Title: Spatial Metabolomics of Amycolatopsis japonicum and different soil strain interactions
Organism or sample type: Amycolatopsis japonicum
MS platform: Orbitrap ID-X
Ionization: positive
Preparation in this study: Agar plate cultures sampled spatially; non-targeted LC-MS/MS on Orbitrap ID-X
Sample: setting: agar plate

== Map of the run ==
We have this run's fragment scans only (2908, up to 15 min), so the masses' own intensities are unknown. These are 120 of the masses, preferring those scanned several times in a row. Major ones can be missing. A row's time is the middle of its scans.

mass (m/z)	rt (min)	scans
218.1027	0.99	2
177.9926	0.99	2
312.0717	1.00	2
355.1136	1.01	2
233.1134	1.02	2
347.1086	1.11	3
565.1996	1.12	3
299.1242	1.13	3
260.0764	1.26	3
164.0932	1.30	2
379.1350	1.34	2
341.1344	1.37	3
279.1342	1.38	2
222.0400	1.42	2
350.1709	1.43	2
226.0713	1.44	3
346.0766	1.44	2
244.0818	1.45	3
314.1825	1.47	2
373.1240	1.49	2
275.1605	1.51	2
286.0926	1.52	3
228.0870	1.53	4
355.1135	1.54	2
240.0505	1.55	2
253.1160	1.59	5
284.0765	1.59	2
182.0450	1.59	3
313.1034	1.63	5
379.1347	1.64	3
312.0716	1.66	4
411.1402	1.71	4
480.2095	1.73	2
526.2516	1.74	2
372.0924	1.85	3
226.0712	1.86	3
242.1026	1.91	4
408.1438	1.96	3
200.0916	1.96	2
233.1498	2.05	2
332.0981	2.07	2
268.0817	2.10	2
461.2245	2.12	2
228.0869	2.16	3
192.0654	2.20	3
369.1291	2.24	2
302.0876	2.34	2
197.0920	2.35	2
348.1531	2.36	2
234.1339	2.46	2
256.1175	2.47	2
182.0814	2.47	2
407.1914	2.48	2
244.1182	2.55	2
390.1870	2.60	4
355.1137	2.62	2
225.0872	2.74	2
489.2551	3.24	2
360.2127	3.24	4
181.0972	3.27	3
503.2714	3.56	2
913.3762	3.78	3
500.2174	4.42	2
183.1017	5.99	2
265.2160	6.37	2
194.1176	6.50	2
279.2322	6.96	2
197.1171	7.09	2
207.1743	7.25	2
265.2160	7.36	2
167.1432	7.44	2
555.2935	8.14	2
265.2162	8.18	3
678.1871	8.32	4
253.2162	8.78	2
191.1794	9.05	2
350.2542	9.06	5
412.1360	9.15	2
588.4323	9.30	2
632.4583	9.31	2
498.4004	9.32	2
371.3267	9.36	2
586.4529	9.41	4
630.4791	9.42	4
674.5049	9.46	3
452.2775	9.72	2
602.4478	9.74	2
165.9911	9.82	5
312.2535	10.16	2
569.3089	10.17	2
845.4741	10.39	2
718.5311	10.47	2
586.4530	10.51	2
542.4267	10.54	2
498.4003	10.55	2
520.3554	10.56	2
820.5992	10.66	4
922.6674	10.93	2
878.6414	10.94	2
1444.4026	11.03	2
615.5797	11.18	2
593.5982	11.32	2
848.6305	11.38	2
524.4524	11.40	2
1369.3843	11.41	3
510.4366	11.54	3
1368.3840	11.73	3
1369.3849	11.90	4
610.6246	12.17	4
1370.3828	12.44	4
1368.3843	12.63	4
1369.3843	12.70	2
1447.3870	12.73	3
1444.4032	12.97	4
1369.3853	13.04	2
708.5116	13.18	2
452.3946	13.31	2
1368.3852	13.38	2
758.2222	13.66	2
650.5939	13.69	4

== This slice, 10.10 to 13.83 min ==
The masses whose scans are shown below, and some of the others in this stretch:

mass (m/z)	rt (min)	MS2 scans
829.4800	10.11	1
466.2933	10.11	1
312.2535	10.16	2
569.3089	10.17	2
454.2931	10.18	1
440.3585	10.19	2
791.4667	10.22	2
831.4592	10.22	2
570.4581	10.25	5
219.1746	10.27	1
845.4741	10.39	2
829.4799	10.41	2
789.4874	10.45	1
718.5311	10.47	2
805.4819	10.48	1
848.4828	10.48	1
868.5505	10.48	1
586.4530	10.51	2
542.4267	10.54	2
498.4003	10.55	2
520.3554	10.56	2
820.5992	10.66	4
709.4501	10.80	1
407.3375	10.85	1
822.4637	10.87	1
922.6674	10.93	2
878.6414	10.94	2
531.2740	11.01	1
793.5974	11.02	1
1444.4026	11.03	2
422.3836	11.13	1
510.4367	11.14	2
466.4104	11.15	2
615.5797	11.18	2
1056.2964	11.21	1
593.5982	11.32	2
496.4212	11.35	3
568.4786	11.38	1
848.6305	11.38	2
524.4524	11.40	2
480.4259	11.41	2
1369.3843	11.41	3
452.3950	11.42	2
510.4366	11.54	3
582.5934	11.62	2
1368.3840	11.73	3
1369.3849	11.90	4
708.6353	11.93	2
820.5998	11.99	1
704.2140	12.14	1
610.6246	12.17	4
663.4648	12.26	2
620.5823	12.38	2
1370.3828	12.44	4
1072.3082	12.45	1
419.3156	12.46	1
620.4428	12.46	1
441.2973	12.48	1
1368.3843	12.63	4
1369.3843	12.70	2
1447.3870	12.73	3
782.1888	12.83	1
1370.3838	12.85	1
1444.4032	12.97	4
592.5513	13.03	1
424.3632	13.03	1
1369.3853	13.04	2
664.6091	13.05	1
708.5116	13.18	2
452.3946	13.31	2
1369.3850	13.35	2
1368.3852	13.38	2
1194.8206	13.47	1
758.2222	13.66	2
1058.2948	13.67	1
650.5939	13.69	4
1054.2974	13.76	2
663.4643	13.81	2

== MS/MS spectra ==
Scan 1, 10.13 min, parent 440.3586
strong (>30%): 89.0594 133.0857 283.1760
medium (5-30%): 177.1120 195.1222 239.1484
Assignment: Likely formula C22H46O7 ([M+NH4]+, ion C22H50NO7+). Likely class: Organooxygen compounds.
Peak assignments:
  m/z 89.0594 C4H9O2+
  m/z 133.0857 C6H13O3+
  m/z 177.1120 C8H17O4+
  m/z 195.1222 C8H19O5+
  m/z 239.1484 C10H23O6+
Ranked candidates for C22H46O7 [M+NH4]+:
  CCCCCCCCC(C)OCCOCCOCCOCCOCCOCCO (in silico), p=10%
  CCCCCC(CCCC)OCCOCCOCCOCCOCCOCCO, p=8%
  CCCCCCC(CCC)OCCOCCOCCOCCOCCOCCO, p=6%
  CCCCCCCCCCOCCOCCOCCOCCOCCOCCO, p=4%
  CCCCCCCC(CC)OCCOCCOCCOCCOCCOCCO (in silico), p=4%
  not listed, p=68%

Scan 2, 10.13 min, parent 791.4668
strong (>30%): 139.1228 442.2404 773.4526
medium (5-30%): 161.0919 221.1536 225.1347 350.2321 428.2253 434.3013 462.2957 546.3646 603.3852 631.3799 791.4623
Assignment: Low-mass fragments fit 161.0919 C6H13N2O3+, 139.1228 C8H15N2+. No confident formula. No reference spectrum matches.

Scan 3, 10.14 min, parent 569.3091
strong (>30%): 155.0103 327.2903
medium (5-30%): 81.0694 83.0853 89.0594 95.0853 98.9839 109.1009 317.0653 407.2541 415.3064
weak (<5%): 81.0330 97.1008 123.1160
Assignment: Tentatively the lipid LPI 17:0 (C26H51O12P, [M+H-H2O]+).
Peak assignments:
  m/z 81.0694 C6H9+
  m/z 83.0853 C6H11+
  m/z 89.0594 C4H9O2+
  m/z 95.0853 C7H11+
  m/z 97.1008 C7H13+
  m/z 98.9839 H4O4P+
  m/z 109.1009 C8H13+
  m/z 155.0103 C3H8O5P+
  m/z 407.2541 C20H40O6P+
  m/z 415.3064 C23H43O6+

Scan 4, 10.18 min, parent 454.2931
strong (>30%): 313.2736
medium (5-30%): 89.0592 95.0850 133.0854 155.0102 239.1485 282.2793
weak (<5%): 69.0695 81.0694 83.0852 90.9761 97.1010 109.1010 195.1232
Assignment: lysophosphatidylethanolamine; LPE 16:0; C21H44NO7P; [M+H]+.
Peak assignments:
  m/z 83.0852 C6H11+
  m/z 89.0592 C4H9O2+
  m/z 95.0850 C7H11+
  m/z 109.1010 C8H13+
  m/z 133.0854 C6H13O3+
  m/z 155.0102 C3H8O5P+
  m/z 282.2793 C18H36NO+
  m/z 313.2736 C19H37O3+

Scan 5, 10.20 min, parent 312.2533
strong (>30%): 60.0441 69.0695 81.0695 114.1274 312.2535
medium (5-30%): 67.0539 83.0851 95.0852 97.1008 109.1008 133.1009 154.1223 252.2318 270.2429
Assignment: Composition C18H34NO3+; not identified further.
Peak assignments:
  m/z 60.0441 C2H6NO+
  m/z 67.0539 C5H7+
  m/z 69.0695 C5H9+
  m/z 81.0695 C6H9+
  m/z 83.0851 C6H11+
  m/z 95.0852 C7H11+
  m/z 97.1008 C7H13+
  m/z 109.1008 C8H13+
  m/z 114.1274 C7H16N+
  m/z 133.1009 C10H13+
  m/z 154.1223 C9H16NO+
  m/z 252.2318 C16H30NO+ (loss of C2H4O2)
  m/z 270.2429 C16H32NO2+ (loss of C2H2O)
  m/z 312.2535 C18H34NO3+ (precursor)

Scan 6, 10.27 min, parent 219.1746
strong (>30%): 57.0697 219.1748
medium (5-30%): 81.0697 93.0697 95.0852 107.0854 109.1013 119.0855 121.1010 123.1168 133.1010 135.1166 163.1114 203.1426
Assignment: Composition C15H23O+; not identified further.
Peak assignments:
  m/z 57.0697 C4H9+
  m/z 81.0697 C6H9+
  m/z 93.0697 C7H9+
  m/z 95.0852 C7H11+
  m/z 107.0854 C8H11+
  m/z 109.1013 C8H13+
  m/z 119.0855 C9H11+
  m/z 121.1010 C9H13+ (loss of C6H10O)
  m/z 123.1168 C9H15+ (loss of C6H8O)
  m/z 133.1010 C10H13+ (loss of C5H10O)
  m/z 135.1166 C10H15+ (loss of C5H8O)
  m/z 163.1114 C11H15O+ (loss of C4H8)
  m/z 203.1426 C14H19O+ (loss of CH4)
  m/z 219.1748 C15H23O+ (precursor)

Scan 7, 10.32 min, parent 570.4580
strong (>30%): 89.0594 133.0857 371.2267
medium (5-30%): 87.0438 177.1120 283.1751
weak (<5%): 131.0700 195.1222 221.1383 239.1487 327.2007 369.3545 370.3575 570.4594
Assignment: Likely formula C29H60O9 ([M+NH4]+, ion C29H64NO9+). Likely class: Organooxygen compounds.
Peak assignments:
  m/z 87.0438 C4H7O2+
  m/z 89.0594 C4H9O2+
  m/z 133.0857 C6H13O3+
  m/z 177.1120 C8H17O4+
  m/z 283.1751 C12H27O7+
  m/z 327.2007 C14H31O8+
  m/z 371.2267 C16H35O9+
  m/z 570.4594 C29H64NO9+ (precursor)
Ranked candidates for C29H60O9 [M+NH4]+:
  CCCCCCCCCCCC(C)OCCOCCOCCOCCOCCOCCOCCOCCO, p=26%
  CCCCCCCCCCCCCOCCOCCOCCOCCOCCOCCOCCOCCO, p=14%
  CCCCCCCCCCC(CC)OCCOCCOCCOCCOCCOCCOCCOCCO (in silico), p=4%
  CCCCCCC(CCCCCC)OCCOCCOCCOCCOCCOCCOCCOCCO (in silico), p=3%
  not listed, p=53%

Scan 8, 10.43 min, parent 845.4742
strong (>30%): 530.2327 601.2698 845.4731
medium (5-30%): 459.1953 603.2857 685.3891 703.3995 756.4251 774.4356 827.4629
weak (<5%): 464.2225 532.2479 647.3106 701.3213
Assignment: Tentative composition C39H66N8NaO11+.
Peak assignments:
  m/z 601.2698 C25H38N8NaO8+
  m/z 647.3106 C27H44N8NaO9+
  m/z 701.3213 C30H46N8NaO10+
  m/z 827.4629 C39H64N8NaO10+ (loss of H2O)
  m/z 845.4731 C39H66N8NaO11+ (precursor)
Ranked candidates for C39H66N8O11 [M+Na]+:
  CCC(C)CC1CCC(O)(C(C)(O)C(=O)NC2C(=O)N3NCCCC3C(=O)N3NCCCC3C(=O)NCC(=O)N(C)CC(=O)N(C)CC(=O)OC2C(C)C)OC1CC, p=18%
  not listed, p=82%

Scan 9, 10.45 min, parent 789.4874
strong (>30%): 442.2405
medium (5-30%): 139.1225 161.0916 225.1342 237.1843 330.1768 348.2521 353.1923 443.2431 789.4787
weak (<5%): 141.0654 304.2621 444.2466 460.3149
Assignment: Low-mass fragments fit 161.0916 C6H13N2O3+, 139.1225 C8H15N2+. No confident formula. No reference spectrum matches.

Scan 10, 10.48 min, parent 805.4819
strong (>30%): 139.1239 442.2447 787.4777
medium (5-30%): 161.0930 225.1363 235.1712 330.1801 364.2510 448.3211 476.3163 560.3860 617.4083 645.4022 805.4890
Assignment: Likely formula C39H64N8O10 ([M+H]+, ion C39H65N8O10+).
Peak assignments:
  m/z 330.1801 C18H24N3O3+
  m/z 364.2510 C24H32N2O+•
  m/z 442.2447 C23H32N5O4+
  m/z 448.3211 C30H42NO2+
  m/z 476.3163 C31H42NO3+
  m/z 617.4083 C28H55N7O8+•
  m/z 805.4890 C39H65N8O10+ (precursor)

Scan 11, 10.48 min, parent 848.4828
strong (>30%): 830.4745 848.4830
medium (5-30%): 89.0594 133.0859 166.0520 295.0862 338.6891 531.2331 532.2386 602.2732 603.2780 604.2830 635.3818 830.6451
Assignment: Low-mass fragments fit 133.0859 C6H13O3+, 89.0594 C4H9O2+. No confident formula. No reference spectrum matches.

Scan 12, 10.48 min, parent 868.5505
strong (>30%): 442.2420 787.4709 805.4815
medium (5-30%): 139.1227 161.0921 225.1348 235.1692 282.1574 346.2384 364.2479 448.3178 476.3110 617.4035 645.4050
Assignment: Low-mass fragments fit 161.0921 C6H13N2O3+, 139.1227 C8H15N2+. No confident formula. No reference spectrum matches.

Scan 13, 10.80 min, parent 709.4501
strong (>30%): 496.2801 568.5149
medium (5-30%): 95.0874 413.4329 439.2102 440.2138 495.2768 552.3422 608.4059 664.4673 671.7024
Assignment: Tentative composition C34H70KO12+. This ion alone may not settle the call.

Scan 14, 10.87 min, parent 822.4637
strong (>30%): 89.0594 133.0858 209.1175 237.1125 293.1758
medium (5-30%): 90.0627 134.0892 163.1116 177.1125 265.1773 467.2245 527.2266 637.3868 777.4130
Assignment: Low-mass fragments fit 163.1116 C11H15O+, 133.0858 C6H13O3+, 89.0594 C4H9O2+. No confident formula. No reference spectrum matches.

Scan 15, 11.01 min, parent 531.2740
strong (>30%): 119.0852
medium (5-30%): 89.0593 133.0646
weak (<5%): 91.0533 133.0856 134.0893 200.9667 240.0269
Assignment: Low-mass fragments fit 119.0852 C9H11+, 89.0593 C4H9O2+. Ranked ion formulas (unconfirmed): C25H43N2O8S+ 0.31. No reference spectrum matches.

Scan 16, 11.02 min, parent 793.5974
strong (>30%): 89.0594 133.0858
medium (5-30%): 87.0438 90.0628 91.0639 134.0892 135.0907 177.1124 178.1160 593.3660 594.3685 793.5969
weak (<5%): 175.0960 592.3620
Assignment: Low-mass fragments fit 133.0858 C6H13O3+, 89.0594 C4H9O2+, 87.0438 C4H7O2+. No confident formula. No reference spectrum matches.

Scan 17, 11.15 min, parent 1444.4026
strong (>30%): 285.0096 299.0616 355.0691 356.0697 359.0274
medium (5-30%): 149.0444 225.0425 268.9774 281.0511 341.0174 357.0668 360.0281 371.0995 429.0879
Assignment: Low-mass fragments fit 149.0444 C5H9O5+. No confident formula. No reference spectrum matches.

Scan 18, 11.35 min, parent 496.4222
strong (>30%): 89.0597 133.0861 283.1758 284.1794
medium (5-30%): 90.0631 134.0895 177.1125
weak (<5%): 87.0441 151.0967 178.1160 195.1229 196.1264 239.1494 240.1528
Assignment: Tentative composition C26H58NO7+.
Peak assignments:
  m/z 195.1229 C8H19O5+
Ranked candidates for C26H54O7 [M+NH4]+:
  3,6,9,12,15,18-Hexaoxadotriacontan-1-ol, CCCCCCCCCCCCCCOCCOCCOCCOCCOCCOCCO, p=27%
  CCCCCCCCCCCCC(C)OCCOCCOCCOCCOCCOCCO (in silico), p=6%
  not listed, p=67%

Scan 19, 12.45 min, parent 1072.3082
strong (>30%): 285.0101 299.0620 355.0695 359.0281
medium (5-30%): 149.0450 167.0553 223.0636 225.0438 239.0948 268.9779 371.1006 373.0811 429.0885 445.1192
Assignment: Reads as siloxane background ion.

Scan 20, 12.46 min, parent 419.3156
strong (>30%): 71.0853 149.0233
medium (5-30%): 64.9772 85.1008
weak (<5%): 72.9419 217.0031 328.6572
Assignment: Ranked ion formulas (unconfirmed): C26H43O4+ 0.87. If right, neutral C26H42O4, [M+H]+. Under C26H43O4+: fragment formulas: 149.0233 C8H5O3+, 85.1008 C6H13+, 71.0853 C5H11+. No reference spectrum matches.

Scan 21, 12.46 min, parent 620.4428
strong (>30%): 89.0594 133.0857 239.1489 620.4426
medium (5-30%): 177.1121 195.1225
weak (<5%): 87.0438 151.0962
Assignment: Low-mass fragments fit 133.0857 C6H13O3+, 89.0594 C4H9O2+. No confident formula. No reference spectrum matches.

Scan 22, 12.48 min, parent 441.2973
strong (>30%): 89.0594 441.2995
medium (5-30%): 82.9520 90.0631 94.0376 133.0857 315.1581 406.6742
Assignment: [M+Na]+ of C26H42O4; a weak lead is Diisononyl phthalate, CC(C)CCCCCCOC(=O)c1ccccc1C(=O)OCCCCCCC(C)C or something close to it. Likely class: Benzene and substituted derivatives. This ion alone may not settle the call.

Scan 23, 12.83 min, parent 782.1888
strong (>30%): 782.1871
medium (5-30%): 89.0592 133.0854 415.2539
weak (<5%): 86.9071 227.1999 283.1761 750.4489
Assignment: Low-mass fragments fit 133.0854 C6H13O3+, 89.0592 C4H9O2+. No confident formula. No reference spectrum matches.

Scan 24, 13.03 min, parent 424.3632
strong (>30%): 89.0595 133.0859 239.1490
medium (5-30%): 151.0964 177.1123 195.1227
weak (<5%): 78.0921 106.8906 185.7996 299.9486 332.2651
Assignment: Likely Laureth-5, CCCCCCCCCCCCOCCOCCOCCOCCOCCO or a close isomer (C22H46O6, [M+NH4]+). Likely class: Organooxygen compounds.
Peak assignments:
  m/z 151.0964 C6H15O4+
  m/z 195.1227 C8H19O5+
  m/z 239.1490 C10H23O6+
Ranked candidates for C22H46O6 [M+NH4]+:
  Laureth-5, CCCCCCCCCCCCOCCOCCOCCOCCOCCO, p=49%
  CCCCCCCCCCC(C)OCCOCCOCCOCCOCCO, p=17%
  CCCCCCCCCC(CC)OCCOCCOCCOCCOCCO, p=9%
  CCCCCCCC(CCCC)OCCOCCOCCOCCOCCO, p=4%
  not listed, p=21%

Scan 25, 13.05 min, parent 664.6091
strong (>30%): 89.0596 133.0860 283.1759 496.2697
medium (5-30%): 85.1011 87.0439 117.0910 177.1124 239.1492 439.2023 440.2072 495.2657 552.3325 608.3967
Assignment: Tentative composition C38H82NO7+.
Peak assignments:
  m/z 85.1011 C6H13+
  m/z 87.0439 C4H7O2+
  m/z 117.0910 C6H13O2+
  m/z 239.1492 C10H23O6+
Ranked candidates for C38H78O7 [M+NH4]+:
  CCCCCCCCCCCCCOCCOCCOCCOCCOCCOCCOCCCCCCCCCCCCC, p=13%
  CCCCCCCCCCCCCCCCCCCCCCCCCCOCCOCCOCCOCCOCCOCCO (in silico), p=6%
  not listed, p=81%

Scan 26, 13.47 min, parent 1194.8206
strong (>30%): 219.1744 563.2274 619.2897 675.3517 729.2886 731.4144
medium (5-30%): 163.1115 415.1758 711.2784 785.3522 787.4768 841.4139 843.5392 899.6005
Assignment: Tentative composition C73H112NO12+.
Peak assignments:
  m/z 163.1115 C11H15O+
  m/z 219.1744 C15H23O+
  m/z 415.1758 C23H27O7+
  m/z 675.3517 C40H51O9+
  m/z 729.2886 C41H45O12+
  m/z 731.4144 C44H59O9+
  m/z 785.3522 C45H53O12+
  m/z 787.4768 C48H67O9+
  m/z 841.4139 C49H61O12+
  m/z 843.5392 C52H75O9+
  m/z 899.6005 C56H83O9+

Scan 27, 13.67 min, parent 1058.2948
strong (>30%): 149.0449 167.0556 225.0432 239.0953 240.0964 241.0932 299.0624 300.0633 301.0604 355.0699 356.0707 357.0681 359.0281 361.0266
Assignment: Reads as siloxane background ion. A better scan would help confirm this.

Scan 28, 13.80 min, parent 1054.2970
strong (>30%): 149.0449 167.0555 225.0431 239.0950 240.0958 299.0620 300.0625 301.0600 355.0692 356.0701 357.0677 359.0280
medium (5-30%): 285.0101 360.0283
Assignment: Reads as siloxane background ion. A better scan would help confirm this.

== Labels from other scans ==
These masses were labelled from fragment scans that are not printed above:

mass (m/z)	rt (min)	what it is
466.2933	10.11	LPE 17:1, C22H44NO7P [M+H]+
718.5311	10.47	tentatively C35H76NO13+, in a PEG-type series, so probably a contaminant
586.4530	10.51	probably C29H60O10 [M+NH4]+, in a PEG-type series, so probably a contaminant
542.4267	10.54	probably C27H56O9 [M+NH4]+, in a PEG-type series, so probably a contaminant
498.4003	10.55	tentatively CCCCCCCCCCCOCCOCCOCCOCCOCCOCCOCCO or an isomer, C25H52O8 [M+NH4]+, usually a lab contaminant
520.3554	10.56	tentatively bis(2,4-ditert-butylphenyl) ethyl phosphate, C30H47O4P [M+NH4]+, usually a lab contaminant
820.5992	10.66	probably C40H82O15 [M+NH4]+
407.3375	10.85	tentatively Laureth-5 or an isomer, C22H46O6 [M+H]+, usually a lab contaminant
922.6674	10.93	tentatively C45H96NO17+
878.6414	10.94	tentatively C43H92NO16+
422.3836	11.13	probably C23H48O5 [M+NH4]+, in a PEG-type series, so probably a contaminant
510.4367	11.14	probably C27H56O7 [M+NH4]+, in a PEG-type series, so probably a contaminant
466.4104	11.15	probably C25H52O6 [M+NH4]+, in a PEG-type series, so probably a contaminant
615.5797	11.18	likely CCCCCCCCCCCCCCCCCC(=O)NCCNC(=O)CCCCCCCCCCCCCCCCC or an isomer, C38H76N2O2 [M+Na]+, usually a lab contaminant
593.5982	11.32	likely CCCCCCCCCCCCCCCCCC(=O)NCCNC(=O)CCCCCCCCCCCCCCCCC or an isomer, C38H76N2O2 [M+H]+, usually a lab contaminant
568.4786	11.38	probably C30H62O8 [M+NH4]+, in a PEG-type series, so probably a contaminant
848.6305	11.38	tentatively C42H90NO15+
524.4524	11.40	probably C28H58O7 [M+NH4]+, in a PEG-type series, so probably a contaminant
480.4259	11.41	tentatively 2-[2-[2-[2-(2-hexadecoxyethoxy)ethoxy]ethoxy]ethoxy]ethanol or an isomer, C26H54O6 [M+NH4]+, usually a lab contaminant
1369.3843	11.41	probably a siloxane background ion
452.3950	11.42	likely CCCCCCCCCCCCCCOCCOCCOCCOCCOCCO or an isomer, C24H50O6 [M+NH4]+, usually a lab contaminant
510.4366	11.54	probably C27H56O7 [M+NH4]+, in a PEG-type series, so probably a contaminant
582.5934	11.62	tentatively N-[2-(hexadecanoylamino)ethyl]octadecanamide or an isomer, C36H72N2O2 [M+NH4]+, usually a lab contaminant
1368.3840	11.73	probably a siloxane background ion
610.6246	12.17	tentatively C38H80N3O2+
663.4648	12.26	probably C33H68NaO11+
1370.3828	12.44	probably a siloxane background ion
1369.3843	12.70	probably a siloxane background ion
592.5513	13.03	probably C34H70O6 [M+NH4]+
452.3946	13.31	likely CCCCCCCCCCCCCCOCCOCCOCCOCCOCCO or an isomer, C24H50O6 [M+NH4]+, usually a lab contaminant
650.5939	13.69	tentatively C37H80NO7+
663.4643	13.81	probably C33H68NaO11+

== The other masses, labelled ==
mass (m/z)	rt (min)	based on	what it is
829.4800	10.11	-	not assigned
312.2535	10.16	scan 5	C18H34NO3+
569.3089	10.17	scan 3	tentatively LPI 17:0, C26H51O12P [M+H-H2O]+
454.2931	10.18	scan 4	LPE 16:0, C21H44NO7P [M+H]+
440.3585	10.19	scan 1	probably C22H46O7 [M+NH4]+
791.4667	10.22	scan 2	not assigned
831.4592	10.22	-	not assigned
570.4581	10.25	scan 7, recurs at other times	probably C29H60O9 [M+NH4]+ (perhaps background, or a peak's tail)
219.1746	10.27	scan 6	C15H23O+
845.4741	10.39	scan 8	tentatively C39H66N8NaO11+
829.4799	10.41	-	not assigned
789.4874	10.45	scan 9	not assigned
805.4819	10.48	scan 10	probably C39H64N8O10 [M+H]+
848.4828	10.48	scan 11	not assigned
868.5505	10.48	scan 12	not assigned
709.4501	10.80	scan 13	tentatively C34H70KO12+
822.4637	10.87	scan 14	not assigned
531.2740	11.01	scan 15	not assigned
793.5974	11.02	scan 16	not assigned
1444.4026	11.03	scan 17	not assigned
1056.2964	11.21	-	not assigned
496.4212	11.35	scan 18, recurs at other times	tentatively C26H58NO7+ (perhaps background, or a peak's tail)
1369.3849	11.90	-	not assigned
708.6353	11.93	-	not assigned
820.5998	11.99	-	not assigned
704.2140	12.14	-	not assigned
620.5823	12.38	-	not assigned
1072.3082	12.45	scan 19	probably a siloxane background ion
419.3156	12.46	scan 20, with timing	probably [M+H]+ of the molecule that gives 441.2973 (tentatively Diisononyl phthalate or an isomer), usually a lab contaminant
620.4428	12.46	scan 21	not assigned
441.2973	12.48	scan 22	tentatively Diisononyl phthalate or an isomer, C26H42O4 [M+Na]+, usually a lab contaminant
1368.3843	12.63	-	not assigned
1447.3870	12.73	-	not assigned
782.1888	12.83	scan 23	not assigned
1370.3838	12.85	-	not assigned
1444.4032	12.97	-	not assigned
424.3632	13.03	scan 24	likely Laureth-5 or an isomer, C22H46O6 [M+NH4]+, usually a lab contaminant
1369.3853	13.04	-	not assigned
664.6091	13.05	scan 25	tentatively C38H82NO7+
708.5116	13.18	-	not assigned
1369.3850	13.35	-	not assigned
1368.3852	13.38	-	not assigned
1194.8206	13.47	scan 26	tentatively C73H112NO12+
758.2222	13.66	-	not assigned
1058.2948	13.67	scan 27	probably a siloxane background ion
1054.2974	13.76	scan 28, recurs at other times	probably a siloxane background ion (perhaps background, or a peak's tail)

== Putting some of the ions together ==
- At 12.48 min, 2 masses probably come from one molecule, tentatively Diisononyl phthalate or an isomer (C26H42O4), usually a lab contaminant: 441.2973 [M+Na]+ and 419.3156 [M+H]+.